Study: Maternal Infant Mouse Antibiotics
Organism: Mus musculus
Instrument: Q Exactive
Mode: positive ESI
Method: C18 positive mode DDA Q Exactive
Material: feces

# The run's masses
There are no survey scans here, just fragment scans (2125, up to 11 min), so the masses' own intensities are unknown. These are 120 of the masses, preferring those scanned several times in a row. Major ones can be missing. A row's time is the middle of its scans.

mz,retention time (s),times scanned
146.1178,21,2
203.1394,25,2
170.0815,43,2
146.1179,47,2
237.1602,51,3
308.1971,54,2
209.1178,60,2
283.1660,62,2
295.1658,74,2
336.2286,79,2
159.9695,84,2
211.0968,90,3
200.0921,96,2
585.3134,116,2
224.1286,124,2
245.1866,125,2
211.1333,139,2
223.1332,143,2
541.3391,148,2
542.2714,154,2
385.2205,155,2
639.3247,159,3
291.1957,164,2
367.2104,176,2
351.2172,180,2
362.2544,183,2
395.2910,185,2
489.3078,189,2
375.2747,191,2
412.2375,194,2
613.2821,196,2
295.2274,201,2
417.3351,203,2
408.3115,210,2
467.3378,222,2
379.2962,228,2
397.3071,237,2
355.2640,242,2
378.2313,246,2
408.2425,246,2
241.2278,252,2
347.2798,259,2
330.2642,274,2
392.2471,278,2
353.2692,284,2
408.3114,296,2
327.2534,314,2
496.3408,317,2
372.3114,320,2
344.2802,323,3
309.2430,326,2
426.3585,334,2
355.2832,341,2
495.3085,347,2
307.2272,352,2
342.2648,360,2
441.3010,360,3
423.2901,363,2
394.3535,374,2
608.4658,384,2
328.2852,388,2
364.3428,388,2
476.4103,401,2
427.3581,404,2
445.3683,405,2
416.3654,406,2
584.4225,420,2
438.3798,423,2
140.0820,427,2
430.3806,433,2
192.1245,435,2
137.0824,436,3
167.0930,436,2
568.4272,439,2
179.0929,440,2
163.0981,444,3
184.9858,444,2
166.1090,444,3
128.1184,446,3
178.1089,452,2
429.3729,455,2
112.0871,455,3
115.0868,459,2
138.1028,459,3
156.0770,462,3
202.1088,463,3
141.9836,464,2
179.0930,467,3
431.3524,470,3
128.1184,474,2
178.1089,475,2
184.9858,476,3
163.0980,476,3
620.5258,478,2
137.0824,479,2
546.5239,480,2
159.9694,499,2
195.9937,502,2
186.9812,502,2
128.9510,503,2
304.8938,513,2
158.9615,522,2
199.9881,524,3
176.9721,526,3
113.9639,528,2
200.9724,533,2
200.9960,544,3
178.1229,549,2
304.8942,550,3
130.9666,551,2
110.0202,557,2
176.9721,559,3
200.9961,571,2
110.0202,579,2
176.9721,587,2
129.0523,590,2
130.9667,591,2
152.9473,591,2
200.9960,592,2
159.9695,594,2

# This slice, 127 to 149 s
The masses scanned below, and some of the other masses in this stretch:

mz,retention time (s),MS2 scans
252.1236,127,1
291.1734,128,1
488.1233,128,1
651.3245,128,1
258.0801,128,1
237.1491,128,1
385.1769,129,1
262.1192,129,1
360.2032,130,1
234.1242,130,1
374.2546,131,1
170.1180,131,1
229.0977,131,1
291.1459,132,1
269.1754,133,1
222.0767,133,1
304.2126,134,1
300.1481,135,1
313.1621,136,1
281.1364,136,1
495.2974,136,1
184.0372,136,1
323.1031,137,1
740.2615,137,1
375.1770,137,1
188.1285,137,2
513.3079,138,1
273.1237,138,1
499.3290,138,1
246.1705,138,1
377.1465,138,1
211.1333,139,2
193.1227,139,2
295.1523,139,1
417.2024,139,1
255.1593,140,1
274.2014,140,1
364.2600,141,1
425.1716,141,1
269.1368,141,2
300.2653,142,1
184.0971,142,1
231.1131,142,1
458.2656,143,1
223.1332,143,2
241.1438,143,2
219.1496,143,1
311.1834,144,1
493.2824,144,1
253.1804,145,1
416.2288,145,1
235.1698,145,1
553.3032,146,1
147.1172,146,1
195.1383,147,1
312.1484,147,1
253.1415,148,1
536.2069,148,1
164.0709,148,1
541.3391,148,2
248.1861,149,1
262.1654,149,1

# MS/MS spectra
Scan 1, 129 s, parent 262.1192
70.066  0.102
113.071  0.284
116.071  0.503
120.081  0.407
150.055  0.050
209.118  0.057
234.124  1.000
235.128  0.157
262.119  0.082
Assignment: Best ion formula, uncertain: C13H16N3O3+. (p = 0.66).
Peak formulas, by exact mass: 70.066 C4H8N+; 113.071 C5H9N2O+; 116.071 C5H10NO2+; 120.081 C8H10N+; 150.055 C8H8NO2+; 234.124 C12H16N3O2+; 262.119 C13H16N3O3+ precursor

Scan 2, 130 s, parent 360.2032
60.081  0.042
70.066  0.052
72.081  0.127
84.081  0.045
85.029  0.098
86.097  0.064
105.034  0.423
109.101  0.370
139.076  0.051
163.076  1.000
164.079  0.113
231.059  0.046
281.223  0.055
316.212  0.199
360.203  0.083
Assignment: Ion C17H30NO7+, likely [M+H]+ of C17H29NO7; structure open. A better scan would help confirm this. (p = 0.75).
Peak formulas, by exact mass: 60.081 C3H10N+; 70.066 C4H8N+; 72.081 C4H10N+; 84.081 C5H10N+; 85.029 C4H5O2+; 86.097 C5H12N+; 105.034 C7H5O+; 109.101 C8H13+; 139.076 C8H11O2+; 163.076 C10H11O2+; 316.212 C16H30NO5+; 360.203 C17H30NO7+ precursor

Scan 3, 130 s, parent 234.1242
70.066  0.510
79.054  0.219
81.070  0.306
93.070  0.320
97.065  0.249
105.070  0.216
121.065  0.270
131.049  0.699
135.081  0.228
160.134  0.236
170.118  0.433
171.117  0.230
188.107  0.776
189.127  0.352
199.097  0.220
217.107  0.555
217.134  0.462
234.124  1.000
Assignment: Small ions: 171.117 C13H15+, 170.118 C9H16NO2+, 160.134 C8H18NO2+, 135.081 C9H11O+, 121.065 C8H9O+, 105.070 C8H9+, 97.065 C6H9O+, 93.070 C7H9+, 81.070 C6H9+, 79.054 C6H7+, 70.066 C4H8N+. Possible markers: 70.066 (proline immonium). No formula scored well. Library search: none.

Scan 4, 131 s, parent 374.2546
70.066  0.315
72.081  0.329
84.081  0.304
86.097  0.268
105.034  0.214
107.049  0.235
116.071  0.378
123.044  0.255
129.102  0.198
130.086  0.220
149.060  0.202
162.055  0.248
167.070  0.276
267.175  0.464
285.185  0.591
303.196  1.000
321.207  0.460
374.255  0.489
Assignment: Formula C19H35NO6 ([M+H]+), rings plus double bonds: 3. No structure assigned.
Peak formulas, by exact mass: 70.066 C4H8N+; 72.081 C4H10N+; 84.081 C5H10N+; 86.097 C5H12N+; 105.034 C7H5O+; 107.049 C7H7O+; 116.071 C5H10NO2+; 123.044 C7H7O2+; 130.086 C6H12NO2+; 149.060 C9H9O2+; 162.055 C9H8NO2+; 167.070 C9H11O3+; 285.185 C19H25O2+; 303.196 C19H27O3+; 321.207 C19H29O4+; 374.255 C19H36NO6+ precursor

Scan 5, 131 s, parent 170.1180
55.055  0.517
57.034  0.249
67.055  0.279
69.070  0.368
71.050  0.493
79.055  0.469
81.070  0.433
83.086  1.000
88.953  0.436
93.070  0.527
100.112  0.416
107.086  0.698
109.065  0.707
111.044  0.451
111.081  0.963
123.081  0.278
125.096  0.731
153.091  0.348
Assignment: Composition C9H16NO2+; not identified further. (p = 1.00).
Peak formulas, by exact mass: 55.055 C4H7+; 57.034 C3H5O+; 67.055 C5H7+; 69.070 C5H9+; 71.050 C4H7O+; 79.055 C6H7+; 81.070 C6H9+; 83.086 C6H11+; 93.070 C7H9+; 100.112 C6H14N+; 107.086 C8H11+; 109.065 C7H9O+; 111.044 C6H7O2+; 111.081 C7H11O+; 123.081 C8H11O+; 125.096 C8H13O+; 153.091 C9H13O2+

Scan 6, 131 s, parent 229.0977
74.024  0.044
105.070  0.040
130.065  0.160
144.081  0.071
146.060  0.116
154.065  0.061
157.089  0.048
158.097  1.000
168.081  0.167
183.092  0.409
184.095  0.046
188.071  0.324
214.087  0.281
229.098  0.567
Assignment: Composition C13H13N2O2+; not identified further. (p = 1.00).
Peak formulas, by exact mass: 74.024 C2H4NO2+; 105.070 C8H9+; 130.065 C9H8N+; 144.081 C10H10N+; 146.060 C9H8NO+; 154.065 C11H8N+; 158.097 C11H12N+; 168.081 C12H10N+; 183.092 C12H11N2+; 188.071 C11H10NO2+; 229.098 C13H13N2O2+ precursor

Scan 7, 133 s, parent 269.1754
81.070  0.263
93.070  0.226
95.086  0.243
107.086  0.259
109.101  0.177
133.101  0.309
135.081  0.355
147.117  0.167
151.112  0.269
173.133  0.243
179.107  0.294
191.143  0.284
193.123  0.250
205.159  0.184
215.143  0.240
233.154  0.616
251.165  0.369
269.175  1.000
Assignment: Composition C15H25O4+; not identified further. (p = 1.00).
Peak formulas, by exact mass: 81.070 C6H9+; 93.070 C7H9+; 95.086 C7H11+; 107.086 C8H11+; 109.101 C8H13+; 133.101 C10H13+; 135.081 C9H11O+; 147.117 C11H15+; 151.112 C10H15O+; 173.133 C13H17+; 179.107 C11H15O2+; 191.143 C13H19O+; 193.123 C12H17O2+; 205.159 C14H21O+; 215.143 C15H19O+; 233.154 C15H21O2+; 251.165 C15H23O3+; 269.175 C15H25O4+ precursor

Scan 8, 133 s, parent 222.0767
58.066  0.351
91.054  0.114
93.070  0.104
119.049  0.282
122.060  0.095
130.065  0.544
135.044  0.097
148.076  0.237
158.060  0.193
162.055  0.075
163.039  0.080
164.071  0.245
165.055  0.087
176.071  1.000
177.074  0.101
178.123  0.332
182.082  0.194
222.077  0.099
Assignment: Ion C11H12NO4+, likely [M+H]+ of C11H11NO4; structure open. (p = 0.93).
Peak formulas, by exact mass: 58.066 C3H8N+; 91.054 C7H7+; 93.070 C7H9+; 119.049 C8H7O+; 122.060 C7H8NO+; 130.065 C9H8N+; 135.044 C8H7O2+; 148.076 C9H10NO+; 158.060 C10H8NO+; 162.055 C9H8NO2+; 163.039 C9H7O3+; 164.071 C9H10NO2+; 165.055 C9H9O3+; 176.071 C10H10NO2+; 222.077 C11H12NO4+ precursor

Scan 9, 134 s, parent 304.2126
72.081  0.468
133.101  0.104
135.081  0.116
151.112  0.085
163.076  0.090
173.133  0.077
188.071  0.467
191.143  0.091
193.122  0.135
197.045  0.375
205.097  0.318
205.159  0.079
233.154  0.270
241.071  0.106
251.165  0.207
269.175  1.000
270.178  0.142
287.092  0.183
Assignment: Composition C15H30NO5+; not identified further. A better scan would help confirm this. (p = 0.96).
Peak formulas, by exact mass: 133.101 C10H13+; 135.081 C9H11O+; 151.112 C10H15O+; 163.076 C10H11O2+; 173.133 C13H17+; 191.143 C13H19O+; 193.122 C12H17O2+; 205.159 C14H21O+; 233.154 C15H21O2+; 251.165 C15H23O3+; 269.175 C15H25O4+

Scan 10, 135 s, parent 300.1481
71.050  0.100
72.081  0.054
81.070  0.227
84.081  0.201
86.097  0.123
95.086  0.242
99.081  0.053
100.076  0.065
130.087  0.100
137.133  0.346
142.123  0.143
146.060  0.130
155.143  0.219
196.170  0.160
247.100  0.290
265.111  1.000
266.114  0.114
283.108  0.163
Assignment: Best ion formula, uncertain: C11H26NO6S+. A better scan would help confirm this. (p = 0.72).
Peak formulas, by exact mass: 71.050 C4H7O+; 81.070 C6H9+; 95.086 C7H11+; 99.081 C6H11O+; 137.133 C10H17+; 155.143 C10H19O+; 247.100 C11H19O4S+; 265.111 C11H21O5S+

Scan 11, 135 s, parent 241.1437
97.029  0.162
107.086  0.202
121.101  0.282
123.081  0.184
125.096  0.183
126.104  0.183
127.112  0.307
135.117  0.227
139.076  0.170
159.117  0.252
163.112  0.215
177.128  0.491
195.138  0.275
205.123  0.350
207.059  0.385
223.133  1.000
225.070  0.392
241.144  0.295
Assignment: Ion C13H21O4+, likely [M+H]+ of C13H20O4; structure open. (p = 0.96).
Peak formulas, by exact mass: 97.029 C5H5O2+; 107.086 C8H11+; 123.081 C8H11O+; 125.096 C8H13O+; 127.112 C8H15O+; 135.117 C10H15+; 139.076 C8H11O2+; 159.117 C12H15+; 163.112 C11H15O+; 177.128 C12H17O+; 195.138 C12H19O2+; 205.123 C13H17O2+; 223.133 C13H19O3+; 241.144 C13H21O4+ precursor

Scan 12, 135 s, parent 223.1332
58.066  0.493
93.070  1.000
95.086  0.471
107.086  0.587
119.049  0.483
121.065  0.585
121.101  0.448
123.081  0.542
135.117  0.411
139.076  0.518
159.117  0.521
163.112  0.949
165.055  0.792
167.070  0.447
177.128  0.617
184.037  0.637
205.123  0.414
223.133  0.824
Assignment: Appears at about the same time as scan 11, and the two masses fit one molecule, C13H20O4, as [M+H]+ there and [M+H-H2O]+ here. The ion is then C13H19O3+.
Peak formulas, by exact mass: 93.070 C7H9+; 95.086 C7H11+; 107.086 C8H11+; 119.049 C8H7O+; 121.065 C8H9O+; 123.081 C8H11O+; 135.117 C10H15+; 139.076 C8H11O2+; 159.117 C12H15+; 163.112 C11H15O+; 165.055 C9H9O3+; 167.070 C9H11O3+; 177.128 C12H17O+; 205.123 C13H17O2+; 223.133 C13H19O3+ precursor

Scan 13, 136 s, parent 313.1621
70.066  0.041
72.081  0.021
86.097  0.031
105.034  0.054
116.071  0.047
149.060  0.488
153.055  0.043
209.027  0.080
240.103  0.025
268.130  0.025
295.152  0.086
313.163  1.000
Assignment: Formula only (level 4): C12H20N6O4, [M+H]+.
Peak formulas, by exact mass: 70.066 C4H8N+; 72.081 C4H10N+; 86.097 C5H12N+; 105.034 C7H5O+; 116.071 C5H10NO2+; 153.055 C8H9O3+; 295.152 C12H19N6O3+; 313.163 C12H21N6O4+ precursor

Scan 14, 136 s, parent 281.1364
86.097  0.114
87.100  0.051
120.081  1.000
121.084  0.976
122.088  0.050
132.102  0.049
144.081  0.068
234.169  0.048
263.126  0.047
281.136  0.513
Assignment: Small ions: 144.081 C10H10N+, 120.081 C8H10N+, 86.097 C5H12N+. Possible markers: 120.081 (phenylalanine immonium). No formula scored well. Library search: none.

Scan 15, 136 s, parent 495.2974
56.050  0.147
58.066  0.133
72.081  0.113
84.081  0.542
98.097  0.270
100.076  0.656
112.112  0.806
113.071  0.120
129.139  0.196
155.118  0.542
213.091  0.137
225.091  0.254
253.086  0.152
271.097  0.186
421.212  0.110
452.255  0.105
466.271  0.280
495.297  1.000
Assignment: Ion C28H39N4O4+, likely [M+H]+ of C28H38N4O4; structure open. (p = 0.95).
Chance of each structure for C28H38N4O4 [M+H]+: O=C1CC2NCCCNCCCCN(CCCN1)C(=O)CCc1ccc(O)c(c1)Oc1ccc2cc1 (in silico) 17%; O=C1CC2NCCCNCCCCN(CCCN1)C(=O)C(Cc1ccc(O)cc1)c1cc2ccc1O (in silico) 3%; none of these 80%
Peak formulas, by exact mass: 56.050 C3H6N+; 58.066 C3H8N+; 72.081 C4H10N+; 84.081 C5H10N+; 98.097 C6H12N+; 100.076 C5H10NO+; 112.112 C7H14N+; 113.071 C5H9N2O+; 129.139 C7H17N2+; 155.118 C8H15N2O+; 213.091 C14H13O2+; 225.091 C15H13O2+; 253.086 C16H13O3+; 271.097 C16H15O4+; 421.212 C25H29N2O4+; 452.255 C26H34N3O4+; 466.271 C27H36N3O4+; 495.297 C28H39N4O4+ precursor

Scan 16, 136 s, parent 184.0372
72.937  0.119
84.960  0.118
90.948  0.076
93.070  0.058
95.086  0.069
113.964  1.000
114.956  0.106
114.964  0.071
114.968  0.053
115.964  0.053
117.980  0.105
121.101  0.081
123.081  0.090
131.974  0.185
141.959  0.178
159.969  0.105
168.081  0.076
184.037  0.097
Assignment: Likely inorganic or metal-containing ion. (p = 0.80)

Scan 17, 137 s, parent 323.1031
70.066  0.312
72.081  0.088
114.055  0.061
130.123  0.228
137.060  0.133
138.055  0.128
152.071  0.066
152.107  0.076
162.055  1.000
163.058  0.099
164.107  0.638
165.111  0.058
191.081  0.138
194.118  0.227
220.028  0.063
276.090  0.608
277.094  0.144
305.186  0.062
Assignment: C18H15N2O4+ fits the precursor's mass; [M+H]+ of C18H14N2O4. Structure not assigned.
Peak formulas, by exact mass: 70.066 C4H8N+; 114.055 C5H8NO2+; 137.060 C8H9O2+; 138.055 C7H8NO2+; 152.071 C8H10NO2+; 162.055 C9H8NO2+; 191.081 C10H11N2O2+; 276.090 C17H12N2O2+•

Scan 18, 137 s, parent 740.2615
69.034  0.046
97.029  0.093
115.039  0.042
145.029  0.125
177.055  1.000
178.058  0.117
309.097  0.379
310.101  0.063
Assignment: Ion C30H46NO20+, likely [M+NH4]+ of C30H42O20; structure open. (p = 1.00). Class: Cinnamic acids and derivatives.
Chance of each structure for C30H42O20 [M+NH4]+: COc1cc(C=CC(=O)OCC2OC(OC3C(O)COC(OC4COC(OC5COC(O)C(O)C5O)C(O)C4O)C3O)C(O)C2O)ccc1O 9%; COc1cc(C=CC(=O)OCC2OC(OC3C(O)COC(OC4COC(O)C(O)C4O)C3O)C(OC3OCC(O)C(O)C3O)C2O)ccc1O 7%; COc1cc(C=CC(=O)OCC2OC(OC3C(OC4OCC(O)C(O)C4O)COC(OC(CO)C(O)C(O)C=O)C3O)C(O)C2O)ccc1O 4%; none of these 80%
Peak formulas, by exact mass: 69.034 C4H5O+; 97.029 C5H5O2+; 115.039 C5H7O3+; 145.029 C9H5O2+; 177.055 C10H9O3+; 309.097 C15H17O7+

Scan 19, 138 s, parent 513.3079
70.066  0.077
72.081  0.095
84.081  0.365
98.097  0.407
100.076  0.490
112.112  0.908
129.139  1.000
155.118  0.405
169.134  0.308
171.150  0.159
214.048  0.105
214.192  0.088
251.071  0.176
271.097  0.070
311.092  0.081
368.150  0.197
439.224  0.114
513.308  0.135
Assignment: Best ion formula, uncertain: C28H41N4O5+. Another ion of the same compound would help confirm this. (p = 0.89).
Peak formulas, by exact mass: 70.066 C4H8N+; 72.081 C4H10N+; 84.081 C5H10N+; 98.097 C6H12N+; 100.076 C5H10NO+; 112.112 C7H14N+; 129.139 C7H17N2+; 155.118 C8H15N2O+; 169.134 C9H17N2O+; 171.150 C9H19N2O+; 214.192 C11H24N3O+; 251.071 C16H11O3+; 271.097 C16H15O4+; 311.092 C18H15O5+; 368.150 C21H22NO5+; 439.224 C25H31N2O5+; 513.308 C28H41N4O5+ precursor

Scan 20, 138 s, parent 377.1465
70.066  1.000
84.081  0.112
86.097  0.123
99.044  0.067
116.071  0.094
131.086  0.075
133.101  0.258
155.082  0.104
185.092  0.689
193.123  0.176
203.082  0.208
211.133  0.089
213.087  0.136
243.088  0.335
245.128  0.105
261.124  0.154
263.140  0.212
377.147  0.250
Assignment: Tentatively Riboflavin, Cc1cc2nc3c(=O)[nH]c(=O)nc-3n(CC(O)C(O)C(O)CO)c2cc1C (C17H20N4O6, [M+H]+). (p = 0.52). Class: Pteridines and derivatives.
Chance of each structure for C17H20N4O6 [M+H]+: Riboflavin, Cc1cc2nc3c(=O)[nH]c(=O)nc-3n(CC(O)C(O)C(O)CO)c2cc1C 52%; Cc1cc2nc3[nH]c(=O)n(CC(O)C(O)C(O)CO)c(=O)c3nc2cc1C 11%; Cc1cccc2c1nc1c(=O)n(C)c(=O)nc-1n2CC(O)C(O)C(O)CO 7%; Cc1cc2nc(-c3nnco3)c(=O)n(CC(O)C(O)C(O)CO)c2cc1C 6%; Cc1ccc2c(nc3c(=O)[nH]c(=O)nc-3n2CC(O)C(O)C(O)CO)c1C 5%; none of these 19%
Peak formulas, by exact mass: 70.066 C4H8N+; 84.081 C5H10N+; 86.097 C5H12N+; 99.044 C5H7O2+; 116.071 C5H10NO2+; 131.086 C10H11+; 133.101 C10H13+; 155.082 C7H11N2O2+; 185.092 C8H13N2O3+; 193.123 C12H17O2+; 203.082 C11H11N2O2+; 213.087 C9H13N2O4+; 243.088 C12H11N4O2+; 245.128 C14H17N2O2+; 261.124 C14H17N2O3+; 263.140 C14H19N2O3+; 377.147 C17H21N4O6+ precursor

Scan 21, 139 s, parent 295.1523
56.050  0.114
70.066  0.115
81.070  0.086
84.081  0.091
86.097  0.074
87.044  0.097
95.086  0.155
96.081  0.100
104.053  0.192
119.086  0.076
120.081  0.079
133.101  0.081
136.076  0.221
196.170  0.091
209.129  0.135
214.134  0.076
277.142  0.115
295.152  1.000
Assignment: Mass differences fit H2O to 277.142. Small ions: 136.076 C8H10NO+, 133.101 C10H13+, 120.081 C8H10N+, 119.086 C9H11+, 96.081 C6H10N+, 95.086 C7H11+, 87.044 C4H7O2+, 86.097 C5H12N+, 84.081 C5H10N+, 81.070 C6H9+, 70.066 C4H8N+, 56.050 C3H6N+. Possible markers: 136.076 (tyrosine immonium), 120.081 (phenylalanine immonium), 86.097 (leucine or isoleucine immonium). No formula scored well. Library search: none.

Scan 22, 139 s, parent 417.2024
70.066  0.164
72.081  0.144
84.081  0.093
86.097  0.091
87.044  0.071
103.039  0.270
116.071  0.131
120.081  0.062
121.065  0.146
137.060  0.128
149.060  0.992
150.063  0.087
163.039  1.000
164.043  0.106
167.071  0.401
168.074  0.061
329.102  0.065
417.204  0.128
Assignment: Ion C22H29N2O6+, likely [M+H]+ of C22H28N2O6; structure open. (p = 0.86). Class: Phenols. A better scan would help confirm this.
Chance of each structure for C22H28N2O6 [M+H]+: O=C(CCc1ccc(O)c(O)c1)NCCCCNC(=O)CCc1ccc(O)c(O)c1 (in silico) 16%; O=C(CCc1ccc(O)cc1O)NCCCCNC(=O)CCc1ccc(O)cc1O 4%; none of these 80%
Peak formulas, by exact mass: 70.066 C4H8N+; 72.081 C4H10N+; 84.081 C5H10N+; 86.097 C5H12N+; 87.044 C4H7O2+; 103.039 C4H7O3+; 116.071 C5H10NO2+; 120.081 C8H10N+; 121.065 C8H9O+; 137.060 C8H9O2+; 149.060 C9H9O2+; 163.039 C9H7O3+; 167.071 C9H11O3+; 329.102 C18H17O6+; 417.204 C22H29N2O6+ precursor

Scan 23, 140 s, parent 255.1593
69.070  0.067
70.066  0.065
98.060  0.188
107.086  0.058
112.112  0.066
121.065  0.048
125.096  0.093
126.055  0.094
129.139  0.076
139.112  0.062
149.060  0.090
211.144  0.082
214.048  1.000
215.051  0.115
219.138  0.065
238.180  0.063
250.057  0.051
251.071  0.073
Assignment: Ion C14H23O4+, likely [M+H]+ of C14H22O4; structure open. Much of the strong signal is not assigned to this ion.

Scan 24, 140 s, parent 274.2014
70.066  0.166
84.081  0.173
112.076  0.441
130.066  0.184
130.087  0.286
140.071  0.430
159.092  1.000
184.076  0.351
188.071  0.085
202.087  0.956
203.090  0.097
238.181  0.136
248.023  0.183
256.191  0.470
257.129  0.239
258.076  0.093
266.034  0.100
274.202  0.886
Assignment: Mass differences fit H2O to 256.191, 2 H2O to 238.181. Small ions: 159.092 C10H11N2+, 130.087 C6H12NO2+, 112.076 C6H10NO+, 84.081 C5H10N+, 70.066 C4H8N+. Possible markers: 159.092 (tryptophan immonium), 84.081 (lysine or pipecolate immonium), 70.066 (proline immonium). No formula scored well. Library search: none.

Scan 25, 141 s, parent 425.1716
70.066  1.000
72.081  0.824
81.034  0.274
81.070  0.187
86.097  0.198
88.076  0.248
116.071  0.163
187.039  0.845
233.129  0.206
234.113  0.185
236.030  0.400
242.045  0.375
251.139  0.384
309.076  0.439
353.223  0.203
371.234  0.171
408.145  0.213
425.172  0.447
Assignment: Mass differences fit NH3 to 408.145. Formula candidates: C23H25N2O6+ 0.85; C15H29N4O8S+ 0.09. Top candidate: [M+H]+ of C23H24N2O6. If C23H25N2O6+: assigned ions: 408.145 C23H22NO6+, 309.076 C18H13O5+, 251.139 C13H19N2O3+, 242.045 C13H8NO4+, 234.113 C13H16NO3+, 233.129 C13H17N2O2+, 187.039 C11H7O3+, 116.071 C5H10NO2+, 88.076 C4H10NO+, 86.097 C5H12N+, 81.070 C6H9+, 81.034 C5H5O+, 72.081 C4H10N+, 70.066 C4H8N+. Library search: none.

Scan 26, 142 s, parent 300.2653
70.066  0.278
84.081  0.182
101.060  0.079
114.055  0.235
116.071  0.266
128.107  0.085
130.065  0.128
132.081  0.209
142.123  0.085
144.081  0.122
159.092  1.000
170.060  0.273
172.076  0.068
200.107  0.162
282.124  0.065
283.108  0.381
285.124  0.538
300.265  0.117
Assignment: Small ions: 142.123 C8H16NO+, 128.107 C7H14NO+, 116.071 C5H10NO2+, 114.055 C5H8NO2+, 101.060 C5H9O2+, 84.081 C5H10N+, 70.066 C4H8N+. Possible markers: 84.081 (lysine or pipecolate immonium), 70.066 (proline immonium). No formula scored well. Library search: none.

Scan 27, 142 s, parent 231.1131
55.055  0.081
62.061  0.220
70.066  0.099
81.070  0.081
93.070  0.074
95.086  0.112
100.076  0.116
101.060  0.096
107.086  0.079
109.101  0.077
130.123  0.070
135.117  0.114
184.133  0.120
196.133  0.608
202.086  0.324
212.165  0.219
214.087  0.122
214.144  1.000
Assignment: Composition C13H15N2O2+; not identified further. A better scan would help confirm this. Much of the strong signal is not assigned to this ion.

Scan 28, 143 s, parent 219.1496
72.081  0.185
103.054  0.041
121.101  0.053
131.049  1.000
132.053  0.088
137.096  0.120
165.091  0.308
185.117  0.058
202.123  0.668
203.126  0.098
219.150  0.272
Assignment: Tentatively Cinnamoyl putrescin, NCCCCNC(=O)C=Cc1ccccc1 (C13H18N2O, [M+H]+). (p = 0.63). Class: Cinnamic acids and derivatives.
Chance of each structure for C13H18N2O [M+H]+: Cinnamoyl putrescin, NCCCCNC(=O)C=Cc1ccccc1 63%; none of these 37%
Peak formulas, by exact mass: 72.081 C4H10N+; 103.054 C8H7+; 131.049 C9H7O+; 137.096 C9H13O+; 202.123 C13H16NO+; 219.150 C13H19N2O+ precursor

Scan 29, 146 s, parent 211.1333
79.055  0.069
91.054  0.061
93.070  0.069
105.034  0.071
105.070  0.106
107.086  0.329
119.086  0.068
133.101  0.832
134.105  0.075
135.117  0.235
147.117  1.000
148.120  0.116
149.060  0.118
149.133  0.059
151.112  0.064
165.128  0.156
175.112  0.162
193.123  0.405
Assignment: A weak lead: FA 12:3;O, C12H18O3, [M+H]+. (p = 0.51).
Peak formulas, by exact mass: 79.055 C6H7+; 91.054 C7H7+; 93.070 C7H9+; 105.034 C7H5O+; 105.070 C8H9+; 107.086 C8H11+; 119.086 C9H11+; 133.101 C10H13+; 135.117 C10H15+; 147.117 C11H15+; 149.060 C9H9O2+; 149.133 C11H17+; 151.112 C10H15O+; 165.128 C11H17O+; 175.112 C12H15O+; 193.123 C12H17O2+

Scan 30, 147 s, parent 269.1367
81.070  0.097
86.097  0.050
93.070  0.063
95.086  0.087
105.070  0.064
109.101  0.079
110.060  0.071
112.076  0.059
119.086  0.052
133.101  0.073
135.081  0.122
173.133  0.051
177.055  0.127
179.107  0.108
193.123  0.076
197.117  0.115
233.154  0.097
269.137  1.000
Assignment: Small ions: 135.081 C9H11O+, 133.101 C10H13+, 119.086 C9H11+, 112.076 C6H10NO+, 110.060 C6H8NO+, 109.101 C8H13+, 105.070 C8H9+, 95.086 C7H11+, 93.070 C7H9+, 86.097 C5H12N+, 81.070 C6H9+. Possible markers: 86.097 (leucine or isoleucine immonium). No formula scored well. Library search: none.

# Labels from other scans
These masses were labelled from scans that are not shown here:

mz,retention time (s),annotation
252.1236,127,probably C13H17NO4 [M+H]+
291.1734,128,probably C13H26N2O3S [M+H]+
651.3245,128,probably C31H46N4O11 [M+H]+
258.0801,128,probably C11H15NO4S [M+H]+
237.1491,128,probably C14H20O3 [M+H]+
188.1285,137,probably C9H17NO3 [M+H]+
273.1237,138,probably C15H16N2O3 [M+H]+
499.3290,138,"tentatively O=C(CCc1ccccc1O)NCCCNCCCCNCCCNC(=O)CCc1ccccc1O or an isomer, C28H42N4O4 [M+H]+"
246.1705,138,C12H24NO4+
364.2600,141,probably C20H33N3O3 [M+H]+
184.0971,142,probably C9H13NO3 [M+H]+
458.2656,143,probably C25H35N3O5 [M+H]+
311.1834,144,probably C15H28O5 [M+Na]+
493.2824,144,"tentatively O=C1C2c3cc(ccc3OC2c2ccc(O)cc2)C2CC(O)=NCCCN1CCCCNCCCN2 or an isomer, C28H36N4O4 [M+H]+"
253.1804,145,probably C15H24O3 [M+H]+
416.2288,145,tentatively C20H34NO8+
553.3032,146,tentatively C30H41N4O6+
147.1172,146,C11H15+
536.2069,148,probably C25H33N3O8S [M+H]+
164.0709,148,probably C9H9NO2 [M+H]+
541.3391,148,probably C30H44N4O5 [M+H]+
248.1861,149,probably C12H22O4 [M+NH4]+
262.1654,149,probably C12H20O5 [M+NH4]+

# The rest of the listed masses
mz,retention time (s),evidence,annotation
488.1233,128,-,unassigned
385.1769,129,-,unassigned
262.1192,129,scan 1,tentatively C13H16N3O3+
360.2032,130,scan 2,probably C17H29NO7 [M+H]+
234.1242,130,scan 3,unassigned
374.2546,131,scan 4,probably C19H35NO6 [M+H]+
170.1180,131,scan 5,C9H16NO2+
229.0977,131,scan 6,C13H13N2O2+
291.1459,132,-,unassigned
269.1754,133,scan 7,C15H25O4+
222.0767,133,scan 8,probably C11H11NO4 [M+H]+
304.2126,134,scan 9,probably C15H30NO5+
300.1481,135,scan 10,tentatively C11H26NO6S+
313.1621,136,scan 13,probably C12H20N6O4 [M+H]+
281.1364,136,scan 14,unassigned
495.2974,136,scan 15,probably C28H38N4O4 [M+H]+
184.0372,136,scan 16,probably an inorganic or metal-containing ion
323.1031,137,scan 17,probably C18H14N2O4 [M+H]+
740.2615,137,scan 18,probably C30H42O20 [M+NH4]+
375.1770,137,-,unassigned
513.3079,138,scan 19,tentatively C28H41N4O5+
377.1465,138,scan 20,"tentatively Riboflavin, C17H20N4O6 [M+H]+"
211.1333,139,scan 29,"tentatively FA 12:3;O, C12H18O3 [M+H]+"
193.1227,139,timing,probably [M+H-H2O]+ of the molecule that gives 211.1333 (tentatively FA 12:3;O)
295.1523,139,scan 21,unassigned
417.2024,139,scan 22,probably C22H28N2O6 [M+H]+
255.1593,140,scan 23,probably C14H22O4 [M+H]+ (the spectrum may be mixed)
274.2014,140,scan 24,unassigned
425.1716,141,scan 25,unassigned
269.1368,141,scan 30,unassigned
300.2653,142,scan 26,unassigned
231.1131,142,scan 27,probably C13H15N2O2+ (the spectrum may be mixed)
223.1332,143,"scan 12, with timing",probably [M+H-H2O]+ of the molecule that gives 241.1438 (C13H20O4)
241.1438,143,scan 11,probably C13H20O4 [M+H]+
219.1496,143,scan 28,"tentatively Cinnamoyl putrescin, C13H18N2O [M+H]+"
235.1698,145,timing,probably [M+H-H2O]+ of the molecule that gives 253.1804 (C15H24O3)
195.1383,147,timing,probably [M+H-2H2O]+ of the molecule that gives 248.1861 (C12H22O4)
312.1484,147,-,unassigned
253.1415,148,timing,probably [M+Na]+ of the molecule that gives 248.1861 (C12H22O4)

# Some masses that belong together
- At 139 s, 2 masses probably come from one molecule, tentatively FA 12:3;O (C12H18O3): 211.1333 [M+H]+ and 193.1227 [M+H-H2O]+.
- At 143 s, 2 masses probably come from one molecule, C13H20O4: 241.1438 [M+H]+ and 223.1332 [M+H-H2O]+.
- At 145 s, 2 masses probably come from one molecule, C15H24O3: 253.1804 [M+H]+ and 235.1698 [M+H-H2O]+.
- At 149 s, 3 masses probably come from one molecule, C12H22O4: 248.1861 [M+NH4]+, 253.1415 [M+Na]+ and 195.1383 [M+H-2H2O]+.